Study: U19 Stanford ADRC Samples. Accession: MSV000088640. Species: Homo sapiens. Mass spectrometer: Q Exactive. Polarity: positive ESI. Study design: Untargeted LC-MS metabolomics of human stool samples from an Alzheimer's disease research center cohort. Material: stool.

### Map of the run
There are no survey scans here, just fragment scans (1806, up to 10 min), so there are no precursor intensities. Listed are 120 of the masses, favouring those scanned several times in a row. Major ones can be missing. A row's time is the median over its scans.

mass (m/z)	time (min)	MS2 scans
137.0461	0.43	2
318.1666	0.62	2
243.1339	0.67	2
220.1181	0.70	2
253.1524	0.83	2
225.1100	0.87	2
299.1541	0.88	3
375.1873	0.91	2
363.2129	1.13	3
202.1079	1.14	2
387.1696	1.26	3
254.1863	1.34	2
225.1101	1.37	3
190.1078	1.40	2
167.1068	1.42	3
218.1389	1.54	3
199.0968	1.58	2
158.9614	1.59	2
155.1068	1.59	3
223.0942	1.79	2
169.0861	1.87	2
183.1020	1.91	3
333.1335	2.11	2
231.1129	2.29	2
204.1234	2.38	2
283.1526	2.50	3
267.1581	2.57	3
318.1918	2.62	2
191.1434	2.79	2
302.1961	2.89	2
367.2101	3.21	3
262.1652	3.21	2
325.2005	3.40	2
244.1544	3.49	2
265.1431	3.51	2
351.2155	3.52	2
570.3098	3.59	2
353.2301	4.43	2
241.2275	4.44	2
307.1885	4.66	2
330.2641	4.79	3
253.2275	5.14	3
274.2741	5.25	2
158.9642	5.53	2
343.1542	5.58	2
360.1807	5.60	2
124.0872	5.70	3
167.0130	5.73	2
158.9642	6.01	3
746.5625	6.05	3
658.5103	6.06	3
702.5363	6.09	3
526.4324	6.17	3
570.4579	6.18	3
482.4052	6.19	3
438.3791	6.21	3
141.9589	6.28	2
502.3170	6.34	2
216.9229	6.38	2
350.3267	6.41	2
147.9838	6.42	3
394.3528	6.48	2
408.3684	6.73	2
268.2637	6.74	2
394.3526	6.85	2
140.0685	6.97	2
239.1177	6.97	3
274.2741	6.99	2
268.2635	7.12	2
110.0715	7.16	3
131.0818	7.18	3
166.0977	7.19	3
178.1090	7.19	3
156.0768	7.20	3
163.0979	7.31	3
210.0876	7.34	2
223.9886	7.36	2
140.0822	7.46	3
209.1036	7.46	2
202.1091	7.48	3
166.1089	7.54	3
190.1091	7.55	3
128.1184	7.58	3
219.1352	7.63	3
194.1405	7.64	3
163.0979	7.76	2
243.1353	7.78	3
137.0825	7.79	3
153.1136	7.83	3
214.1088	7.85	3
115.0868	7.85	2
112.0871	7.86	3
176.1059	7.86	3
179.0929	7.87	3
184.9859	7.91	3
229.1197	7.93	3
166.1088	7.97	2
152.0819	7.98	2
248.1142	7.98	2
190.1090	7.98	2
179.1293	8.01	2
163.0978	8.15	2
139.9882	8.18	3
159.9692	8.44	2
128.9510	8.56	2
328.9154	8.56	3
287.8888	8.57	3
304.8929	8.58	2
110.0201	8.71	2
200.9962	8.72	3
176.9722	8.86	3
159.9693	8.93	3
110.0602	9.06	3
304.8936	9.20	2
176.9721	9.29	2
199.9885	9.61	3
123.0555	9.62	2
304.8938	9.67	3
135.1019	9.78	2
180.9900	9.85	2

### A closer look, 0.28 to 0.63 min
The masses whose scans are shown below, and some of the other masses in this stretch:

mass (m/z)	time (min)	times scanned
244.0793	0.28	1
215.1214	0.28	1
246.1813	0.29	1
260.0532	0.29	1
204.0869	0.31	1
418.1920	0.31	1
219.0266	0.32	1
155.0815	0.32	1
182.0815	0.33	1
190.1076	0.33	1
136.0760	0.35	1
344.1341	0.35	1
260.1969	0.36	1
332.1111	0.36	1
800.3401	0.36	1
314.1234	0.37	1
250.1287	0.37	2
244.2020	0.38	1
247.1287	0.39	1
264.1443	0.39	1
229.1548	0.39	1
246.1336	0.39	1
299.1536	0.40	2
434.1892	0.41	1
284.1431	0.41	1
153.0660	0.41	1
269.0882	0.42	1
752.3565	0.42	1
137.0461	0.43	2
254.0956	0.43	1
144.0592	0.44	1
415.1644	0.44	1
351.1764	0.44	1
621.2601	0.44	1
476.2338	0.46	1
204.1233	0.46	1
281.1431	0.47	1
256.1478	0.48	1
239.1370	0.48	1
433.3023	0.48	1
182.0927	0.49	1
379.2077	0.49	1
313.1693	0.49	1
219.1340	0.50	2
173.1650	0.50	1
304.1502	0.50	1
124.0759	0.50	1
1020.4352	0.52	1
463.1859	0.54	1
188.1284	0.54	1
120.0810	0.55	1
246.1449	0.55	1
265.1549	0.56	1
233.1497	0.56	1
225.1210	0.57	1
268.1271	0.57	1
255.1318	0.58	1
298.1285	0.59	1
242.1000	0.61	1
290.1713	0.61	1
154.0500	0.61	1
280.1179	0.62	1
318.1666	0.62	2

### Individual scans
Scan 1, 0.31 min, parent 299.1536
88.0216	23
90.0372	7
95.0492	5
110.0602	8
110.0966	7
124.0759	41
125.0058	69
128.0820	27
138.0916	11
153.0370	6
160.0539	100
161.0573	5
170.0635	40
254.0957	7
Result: Peaks explained: 170.0635 C8H12NOS+, 160.0539 C5H10N3OS+, 128.0820 C5H10N3O+, 125.0058 C6H5OS+, 124.0759 C7H10NO+, 88.0216 C3H6NS+. C13H23N4O2S+; most likely C13H22N4O2S as [M+H]+. No structure assigned. Estimated probability 0.94. Likely class: Organonitrogen compounds.

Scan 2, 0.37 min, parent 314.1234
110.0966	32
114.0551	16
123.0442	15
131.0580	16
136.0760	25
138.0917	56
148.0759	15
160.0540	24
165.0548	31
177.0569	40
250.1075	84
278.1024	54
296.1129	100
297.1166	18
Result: Fragment formulas: 296.1129 C14H18NO6+, 250.1075 C13H16NO4+, 138.0917 C8H12NO+. C14H20NO7+; most likely C14H19NO7 as [M+H]+. No structure assigned. Estimated probability 0.95. Likely class: Carboxylic acids and derivatives.
Chance of each structure for C14H19NO7 [M+H]+:
O=C(O)C(Cc1ccc(O)cc1)NCC1(O)OCC(O)C1O (in silico) 13%
O=C(O)C(Cc1ccc(O)cc1)NCC(=O)C(O)C(O)CO (in silico) 6%
none of these 81%

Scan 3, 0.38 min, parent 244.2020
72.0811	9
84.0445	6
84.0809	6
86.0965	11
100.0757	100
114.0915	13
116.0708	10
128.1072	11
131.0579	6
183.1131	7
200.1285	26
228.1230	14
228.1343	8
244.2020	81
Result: Assigned ions: 128.1072 C7H14NO+, 114.0915 C6H12NO+, 100.0757 C5H10NO+. C12H26N3O2+; most likely C12H25N3O2 as [M+H]+. No structure assigned. Estimated probability 0.93. Likely class: Carboxylic acids and derivatives.
Chance of each structure for C12H25N3O2 [M+H]+:
CCC(=O)NCCCCNCCCNC(C)=O (in silico) 17%
CCC(=O)NCCCNCCCCNC(C)=O (in silico) 4%
none of these 79%

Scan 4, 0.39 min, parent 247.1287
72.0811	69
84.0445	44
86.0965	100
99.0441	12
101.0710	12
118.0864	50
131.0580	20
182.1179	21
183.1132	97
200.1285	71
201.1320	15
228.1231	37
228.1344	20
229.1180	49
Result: Assigned product ions: 183.1132 C9H15N2O2+, 118.0864 C5H12NO2+, 86.0965 C5H12N+, 72.0811 C4H10N+. C10H19N2O5+; most likely C10H18N2O5 as [M+H]+. No structure assigned. Estimated probability 0.98. Likely class: Carboxylic acids and derivatives.
Chance of each structure for C10H18N2O5 [M+H]+:
H-glu-val-oh, CC(C)C(NC(=O)C(N)CCC(=O)O)C(=O)O 49%
gamma-glutamylvaline, CC(C)C(NC(=O)CCC(N)C(=O)O)C(=O)O 9%
none of these 42%

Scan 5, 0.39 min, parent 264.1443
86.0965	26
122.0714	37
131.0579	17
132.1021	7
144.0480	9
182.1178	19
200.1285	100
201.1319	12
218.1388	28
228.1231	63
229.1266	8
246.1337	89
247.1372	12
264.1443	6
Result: Peaks explained: 246.1337 C11H20NO5+, 200.1285 C10H18NO3+. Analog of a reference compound (CC(C)CC(NC(C=O)C(O)C(O)C(O)CO)C(=O)O); mass difference -30.0106, -CH2O. Likely C11H21NO6, observed as [M+H]+. The formula is firmer than the structure.

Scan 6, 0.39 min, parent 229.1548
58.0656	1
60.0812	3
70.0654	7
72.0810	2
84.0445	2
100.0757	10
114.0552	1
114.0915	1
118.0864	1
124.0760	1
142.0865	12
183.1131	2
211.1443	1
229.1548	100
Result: Losses from the precursor: H2O to 211.1443, C2H6O to 183.1131. Assigned product ions: 183.1131 C9H15N2O2+, 142.0865 C7H12NO2+, 100.0757 C5H10NO+, 72.0810 C4H10N+, 70.0654 C4H8N+, 60.0812 C3H10N+. [M]+ of C11H21N2O3; best candidate, uncertain: Tmap, CC(C(=O)N1CCCC1C(=O)[O-])[N+](C)(C)C. Estimated probability 0.66. Likely class: Carboxylic acids and derivatives.
Chance of each structure for C11H20N2O3 [M]+:
Tmap, CC(C(=O)N1CCCC1C(=O)[O-])[N+](C)(C)C 66%
none of these 34%

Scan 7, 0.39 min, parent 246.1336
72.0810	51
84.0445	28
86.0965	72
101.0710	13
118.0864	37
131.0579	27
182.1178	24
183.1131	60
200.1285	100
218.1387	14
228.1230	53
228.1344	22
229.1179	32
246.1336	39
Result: Comes out with scan 5, and together they fit one molecule, C11H21NO6, as [M+H]+ there and [M+H-H2O]+ here. The ion is then C11H20NO5+.

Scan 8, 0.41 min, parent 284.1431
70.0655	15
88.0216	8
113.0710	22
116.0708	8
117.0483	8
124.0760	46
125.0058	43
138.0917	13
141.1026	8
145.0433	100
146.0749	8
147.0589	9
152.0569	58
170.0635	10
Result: C13H22N3O2S+; most likely C13H21N3O2S as [M+H]+. No structure assigned. Estimated probability 0.75.

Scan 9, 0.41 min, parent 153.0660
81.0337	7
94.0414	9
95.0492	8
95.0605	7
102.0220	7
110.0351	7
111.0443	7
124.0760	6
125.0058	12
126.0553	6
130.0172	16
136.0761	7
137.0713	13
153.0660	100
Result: Losses from the precursor: HCN to 126.0553. C7H9N2O2+; most likely C7H8N2O2 as [M+H]+. No structure assigned.

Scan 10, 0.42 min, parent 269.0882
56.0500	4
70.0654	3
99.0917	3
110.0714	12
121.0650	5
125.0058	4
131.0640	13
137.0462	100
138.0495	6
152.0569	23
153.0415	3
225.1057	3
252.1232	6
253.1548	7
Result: Losses from the precursor: C5H8O4 to 137.0462. Peaks explained: 137.0462 C5H5N4O+, 110.0714 C5H8N3+. [M+H]+ of C10H12N4O5; best candidate, uncertain: Inosine, O=c1nc[nH]c2c1ncn2C1OC(CO)C(O)C1O. Estimated probability 0.67. Likely class: Purine nucleosides.
Chance of each structure for C10H12N4O5 [M+H]+:
Inosine, O=c1nc[nH]c2c1ncn2C1OC(CO)C(O)C1O 67%
Allopurinol riboside, OCC1OC(n2ncc3c(O)ncnc32)C(O)C1O 4%
none of these 29%

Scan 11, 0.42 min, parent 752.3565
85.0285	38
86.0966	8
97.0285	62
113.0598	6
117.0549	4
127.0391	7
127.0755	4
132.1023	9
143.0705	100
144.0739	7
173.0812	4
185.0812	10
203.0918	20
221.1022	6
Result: By mass alone: 143.0705 C7H11O3+, 132.1023 C6H14NO2+, 97.0285 C5H5O2+, 86.0966 C5H12N+, 85.0285 C4H5O2+. Tentative formulas, best first: C30H58NO20+, score 0.16.

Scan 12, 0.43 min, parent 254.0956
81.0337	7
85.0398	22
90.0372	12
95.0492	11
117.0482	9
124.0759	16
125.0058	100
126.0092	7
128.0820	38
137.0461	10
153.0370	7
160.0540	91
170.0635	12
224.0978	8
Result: Assigned ions: 160.0540 C5H10N3OS+, 128.0820 C5H10N3O+, 125.0058 C6H5OS+, 85.0398 C3H5N2O+. Best ion formula, uncertain: C11H16N3O2S+. Estimated probability 0.78.

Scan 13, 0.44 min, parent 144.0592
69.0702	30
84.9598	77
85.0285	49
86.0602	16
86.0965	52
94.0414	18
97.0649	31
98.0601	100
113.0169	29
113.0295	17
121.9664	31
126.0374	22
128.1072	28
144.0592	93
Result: Losses from the precursor: CH5N to 113.0169. By mass alone: 97.0649 C6H9O+, 69.0702 C5H9+.

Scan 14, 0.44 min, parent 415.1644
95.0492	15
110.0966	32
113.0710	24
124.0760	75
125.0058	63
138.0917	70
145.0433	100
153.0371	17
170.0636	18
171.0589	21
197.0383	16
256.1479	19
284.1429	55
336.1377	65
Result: By mass alone: 138.0917 C8H12NO+, 124.0760 C7H10NO+, 113.0710 C5H9N2O+, 110.0966 C7H12N+, 95.0492 C6H7O+. Tentative formulas, best first: C17H27N4O6S+, score 0.21.

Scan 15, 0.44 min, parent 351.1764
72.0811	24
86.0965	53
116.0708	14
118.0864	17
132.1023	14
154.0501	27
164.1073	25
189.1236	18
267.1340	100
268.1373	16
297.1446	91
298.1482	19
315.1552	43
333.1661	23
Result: Peaks explained: 297.1446 C14H21N2O5+, 267.1340 C13H19N2O4+, 86.0965 C5H12N+. C14H27N2O8+; most likely C14H26N2O8 as [M+H]+. No structure assigned. Estimated probability 0.95.

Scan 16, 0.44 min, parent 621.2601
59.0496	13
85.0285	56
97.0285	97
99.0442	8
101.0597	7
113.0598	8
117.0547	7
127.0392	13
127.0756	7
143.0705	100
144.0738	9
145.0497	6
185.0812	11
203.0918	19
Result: Peaks explained: 143.0705 C7H11O3+, 97.0285 C5H5O2+. Best ion formula, uncertain: C24H45O18+. Estimated probability 0.81. Likely class: Organooxygen compounds.

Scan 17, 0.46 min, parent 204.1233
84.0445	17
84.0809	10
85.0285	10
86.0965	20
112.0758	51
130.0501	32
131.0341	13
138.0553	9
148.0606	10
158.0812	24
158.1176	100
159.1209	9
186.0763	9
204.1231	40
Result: Losses from the precursor: CH2O2 to 158.1176, C2H6O to 158.0812, C4H8 to 148.0606. The ion is C9H18NO4+. Estimated probability 0.97. Likely class: Carboxylic acids and derivatives. A better scan would help confirm this.

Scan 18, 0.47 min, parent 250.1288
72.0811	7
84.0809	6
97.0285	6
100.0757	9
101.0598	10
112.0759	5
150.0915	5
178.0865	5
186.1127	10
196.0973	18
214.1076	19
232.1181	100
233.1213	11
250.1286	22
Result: Fragments: 232.1181 C10H18NO5+, 214.1076 C10H16NO4+, 196.0973 C10H14NO3+, 186.1127 C9H16NO3+, 101.0598 C5H9O2+, 100.0757 C5H10NO+. C10H20NO6+; most likely C10H19NO6 as [M+H]+. No structure assigned. Estimated probability 0.91.
Chance of each structure for C10H19NO6 [M+H]+:
CC(C)C(NCC1(O)OCC(O)C1O)C(=O)O (in silico) 12%
CC(C)C(NCC(=O)C(O)C(O)CO)C(=O)O 8%
none of these 80%

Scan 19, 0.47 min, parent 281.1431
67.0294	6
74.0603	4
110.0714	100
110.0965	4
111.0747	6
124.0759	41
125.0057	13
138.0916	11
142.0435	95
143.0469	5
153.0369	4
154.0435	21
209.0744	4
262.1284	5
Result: Tentative formulas, best first: C13H21N4OS+, score 0.84. The first would be C13H20N4OS as [M+H]+. Under C13H21N4OS+: fragment formulas: 154.0435 C6H8N3S+, 142.0435 C5H8N3S+, 124.0759 C7H10NO+, 110.0714 C5H8N3+.

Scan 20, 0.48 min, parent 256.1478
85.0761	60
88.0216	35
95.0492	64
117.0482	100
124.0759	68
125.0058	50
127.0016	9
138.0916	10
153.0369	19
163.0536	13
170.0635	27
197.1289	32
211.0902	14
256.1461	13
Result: Losses from the precursor: C2H7N to 211.0902. Fragments: 125.0058 C6H5OS+, 124.0759 C7H10NO+, 117.0482 C4H9N2S+, 95.0492 C6H7O+, 88.0216 C3H6NS+, 85.0761 C4H9N2+. C12H22N3OS+; most likely C12H21N3OS as [M+H]+. No structure assigned. Estimated probability 0.89.

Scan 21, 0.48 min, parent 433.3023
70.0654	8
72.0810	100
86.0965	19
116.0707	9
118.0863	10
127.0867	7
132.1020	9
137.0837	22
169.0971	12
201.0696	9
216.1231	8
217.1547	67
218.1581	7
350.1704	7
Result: The ion is C20H41N4O6+. Estimated probability 1.00. Likely class: Carboxylic acids and derivatives.

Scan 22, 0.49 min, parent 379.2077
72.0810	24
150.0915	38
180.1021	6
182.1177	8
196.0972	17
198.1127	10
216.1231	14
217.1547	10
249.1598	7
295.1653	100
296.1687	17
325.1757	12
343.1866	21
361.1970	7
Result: Fragment formulas: 343.1866 C16H27N2O6+, 295.1653 C15H23N2O4+, 150.0915 C9H12NO+, 72.0810 C4H10N+. C16H31N2O8+; most likely C16H30N2O8 as [M+H]+. No structure assigned. Estimated probability 0.99. Likely class: Carboxylic acids and derivatives.
Chance of each structure for C16H30N2O8 [M+H]+:
CC(C)C(NC(=O)C(NCC(=O)C(O)C(O)C(O)CO)C(C)C)C(=O)O (in silico) 12%
CC(C)C(NC(=O)C(NCC1(O)OC(CO)C(O)C1O)C(C)C)C(=O)O (in silico) 4%
none of these 84%

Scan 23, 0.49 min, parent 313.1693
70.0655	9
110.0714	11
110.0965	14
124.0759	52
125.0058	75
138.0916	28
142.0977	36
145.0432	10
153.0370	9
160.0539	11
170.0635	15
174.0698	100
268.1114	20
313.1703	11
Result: Losses from the precursor: C2H7N to 268.1114. Tentative formulas, best first: C14H25N4O2S+, score 0.50. The first would be C14H24N4O2S as [M+H]+. Under C14H25N4O2S+: fragment formulas: 174.0698 C6H12N3OS+, 142.0977 C6H12N3O+, 125.0058 C6H5OS+, 124.0759 C7H10NO+.

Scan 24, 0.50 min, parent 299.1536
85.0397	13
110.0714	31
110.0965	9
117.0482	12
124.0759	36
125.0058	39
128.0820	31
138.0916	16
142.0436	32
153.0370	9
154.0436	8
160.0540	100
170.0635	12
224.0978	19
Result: Fragments: 160.0540 C5H10N3OS+, 142.0436 C5H8N3S+, 128.0820 C5H10N3O+, 125.0058 C6H5OS+, 124.0759 C7H10NO+, 110.0714 C5H8N3+. C13H23N4O2S+; most likely C13H22N4O2S as [M+H]+. No structure assigned. Estimated probability 0.91. Likely class: Organonitrogen compounds.

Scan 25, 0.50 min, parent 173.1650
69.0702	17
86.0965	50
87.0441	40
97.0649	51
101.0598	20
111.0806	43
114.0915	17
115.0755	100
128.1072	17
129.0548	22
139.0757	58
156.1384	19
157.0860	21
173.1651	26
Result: Losses from the precursor: NH3 to 156.1384, C2H7N to 128.1072, C3H9N to 114.0915. Assigned ions: 156.1384 C9H18NO+, 114.0915 C6H12NO+, 86.0965 C5H12N+. C9H21N2O+; most likely C9H20N2O as [M+H]+. No structure assigned. Much of the strong signal is not assigned to this ion.

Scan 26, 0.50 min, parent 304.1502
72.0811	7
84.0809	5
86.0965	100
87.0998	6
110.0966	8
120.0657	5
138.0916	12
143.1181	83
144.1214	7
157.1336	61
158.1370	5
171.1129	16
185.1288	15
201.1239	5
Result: Assigned ions: 185.1288 C9H17N2O2+, 171.1129 C8H15N2O2+, 157.1336 C8H17N2O+, 143.1181 C7H15N2O+, 138.0916 C8H12NO+, 86.0965 C5H12N+. C12H22N3O6+; most likely C12H21N3O6 as [M+H]+. No structure assigned. Estimated probability 0.99.
Chance of each structure for C12H21N3O6 [M+H]+:
Gly-Ile-Asp, CCC(C)C(NC(=O)CN)C(=O)NC(CC(=O)O)C(=O)O 10%
Gly-Leu-Asp, CC(C)CC(NC(=O)CN)C(=O)NC(CC(=O)O)C(=O)O 6%
none of these 84%

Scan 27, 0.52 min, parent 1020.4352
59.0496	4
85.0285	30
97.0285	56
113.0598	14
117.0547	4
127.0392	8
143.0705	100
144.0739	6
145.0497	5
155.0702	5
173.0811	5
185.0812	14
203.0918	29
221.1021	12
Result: By mass alone: 143.0705 C7H11O3+, 127.0392 C6H7O3+, 113.0598 C6H9O2+, 97.0285 C5H5O2+, 85.0285 C4H5O2+.

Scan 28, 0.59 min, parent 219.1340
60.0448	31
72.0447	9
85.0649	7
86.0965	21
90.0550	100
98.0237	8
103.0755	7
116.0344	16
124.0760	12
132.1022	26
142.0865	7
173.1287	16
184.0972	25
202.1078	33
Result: Fragments: 202.1078 C9H16NO4+, 90.0550 C3H8NO2+. C9H19N2O4+; most likely C9H18N2O4 as [M+H]+. No structure assigned. Estimated probability 0.96. Likely class: Carboxylic acids and derivatives.
Chance of each structure for C9H18N2O4 [M+H]+:
Pantothenamide, CC(C)(CO)C(O)C(=O)NCCC(N)=O 47%
CC(C)(CN)C(O)C(=O)NCCC(=O)O 4%
none of these 49%

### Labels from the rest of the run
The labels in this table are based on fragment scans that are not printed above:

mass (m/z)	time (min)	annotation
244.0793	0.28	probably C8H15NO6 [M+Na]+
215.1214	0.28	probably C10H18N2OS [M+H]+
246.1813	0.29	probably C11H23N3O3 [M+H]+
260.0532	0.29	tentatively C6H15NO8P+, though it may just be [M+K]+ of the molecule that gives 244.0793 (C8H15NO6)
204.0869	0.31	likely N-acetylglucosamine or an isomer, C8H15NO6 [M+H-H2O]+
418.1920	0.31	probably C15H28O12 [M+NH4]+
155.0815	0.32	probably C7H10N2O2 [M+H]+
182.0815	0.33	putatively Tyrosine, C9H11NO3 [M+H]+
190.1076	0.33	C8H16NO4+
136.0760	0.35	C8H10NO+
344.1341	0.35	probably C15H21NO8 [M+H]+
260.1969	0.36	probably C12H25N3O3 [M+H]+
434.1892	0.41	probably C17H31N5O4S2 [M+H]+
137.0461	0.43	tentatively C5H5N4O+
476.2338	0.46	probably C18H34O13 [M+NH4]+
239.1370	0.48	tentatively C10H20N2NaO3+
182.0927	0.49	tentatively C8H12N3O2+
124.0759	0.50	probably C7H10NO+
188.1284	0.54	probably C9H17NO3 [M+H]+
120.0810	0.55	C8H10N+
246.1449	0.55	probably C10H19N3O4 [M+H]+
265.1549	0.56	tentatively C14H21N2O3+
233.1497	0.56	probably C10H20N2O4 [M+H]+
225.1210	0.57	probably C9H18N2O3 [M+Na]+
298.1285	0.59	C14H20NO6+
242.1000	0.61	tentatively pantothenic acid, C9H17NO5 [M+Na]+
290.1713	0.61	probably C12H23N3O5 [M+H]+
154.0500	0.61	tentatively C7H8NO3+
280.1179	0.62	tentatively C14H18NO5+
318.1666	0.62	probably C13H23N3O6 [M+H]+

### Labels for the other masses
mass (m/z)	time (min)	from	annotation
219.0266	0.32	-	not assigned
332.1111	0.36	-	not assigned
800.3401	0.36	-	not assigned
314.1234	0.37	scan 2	probably C14H19NO7 [M+H]+
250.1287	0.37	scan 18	probably C10H19NO6 [M+H]+
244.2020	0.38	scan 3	probably C12H25N3O2 [M+H]+
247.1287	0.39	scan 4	probably C10H18N2O5 [M+H]+
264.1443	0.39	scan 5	probably C11H21NO6 [M+H]+
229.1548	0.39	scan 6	tentatively Tmap, C11H21N2O3 [M]+
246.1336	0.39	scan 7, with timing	probably [M+H-H2O]+ of the molecule that gives 264.1443 (C11H21NO6)
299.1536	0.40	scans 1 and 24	probably C13H22N4O2S [M+H]+
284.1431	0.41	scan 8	probably C13H21N3O2S [M+H]+
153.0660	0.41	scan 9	probably C7H8N2O2 [M+H]+
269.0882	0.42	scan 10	tentatively Inosine, C10H12N4O5 [M+H]+
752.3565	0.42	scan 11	not assigned
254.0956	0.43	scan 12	tentatively C11H16N3O2S+
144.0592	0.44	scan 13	not assigned
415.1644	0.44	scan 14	not assigned
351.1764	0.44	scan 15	probably C14H26N2O8 [M+H]+
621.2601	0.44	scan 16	tentatively C24H45O18+
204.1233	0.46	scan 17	probably C9H18NO4+
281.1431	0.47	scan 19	not assigned
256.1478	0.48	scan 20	probably C12H21N3OS [M+H]+
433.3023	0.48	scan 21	C20H41N4O6+
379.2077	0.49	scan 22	probably C16H30N2O8 [M+H]+
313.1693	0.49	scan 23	not assigned
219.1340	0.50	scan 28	probably C9H18N2O4 [M+H]+
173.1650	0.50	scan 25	probably C9H20N2O [M+H]+ (the spectrum may be mixed)
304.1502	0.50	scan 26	probably C12H21N3O6 [M+H]+
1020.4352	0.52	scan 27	not assigned
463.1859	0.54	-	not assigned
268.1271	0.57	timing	probably [M+Na]+ of the molecule that gives 246.1449 (C10H19N3O4)
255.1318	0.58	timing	probably [M+Na]+ of the molecule that gives 233.1497 (C10H20N2O4)

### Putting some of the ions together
- At 0.39 min, 2 masses probably come from one molecule, C11H21NO6: 264.1443 [M+H]+ and 246.1336 [M+H-H2O]+.
- At 0.55 min, 2 masses probably come from one molecule, C10H19N3O4: 246.1449 [M+H]+ and 268.1271 [M+Na]+.
- At 0.56 min, 2 masses probably come from one molecule, C10H20N2O4: 233.1497 [M+H]+ and 255.1318 [M+Na]+.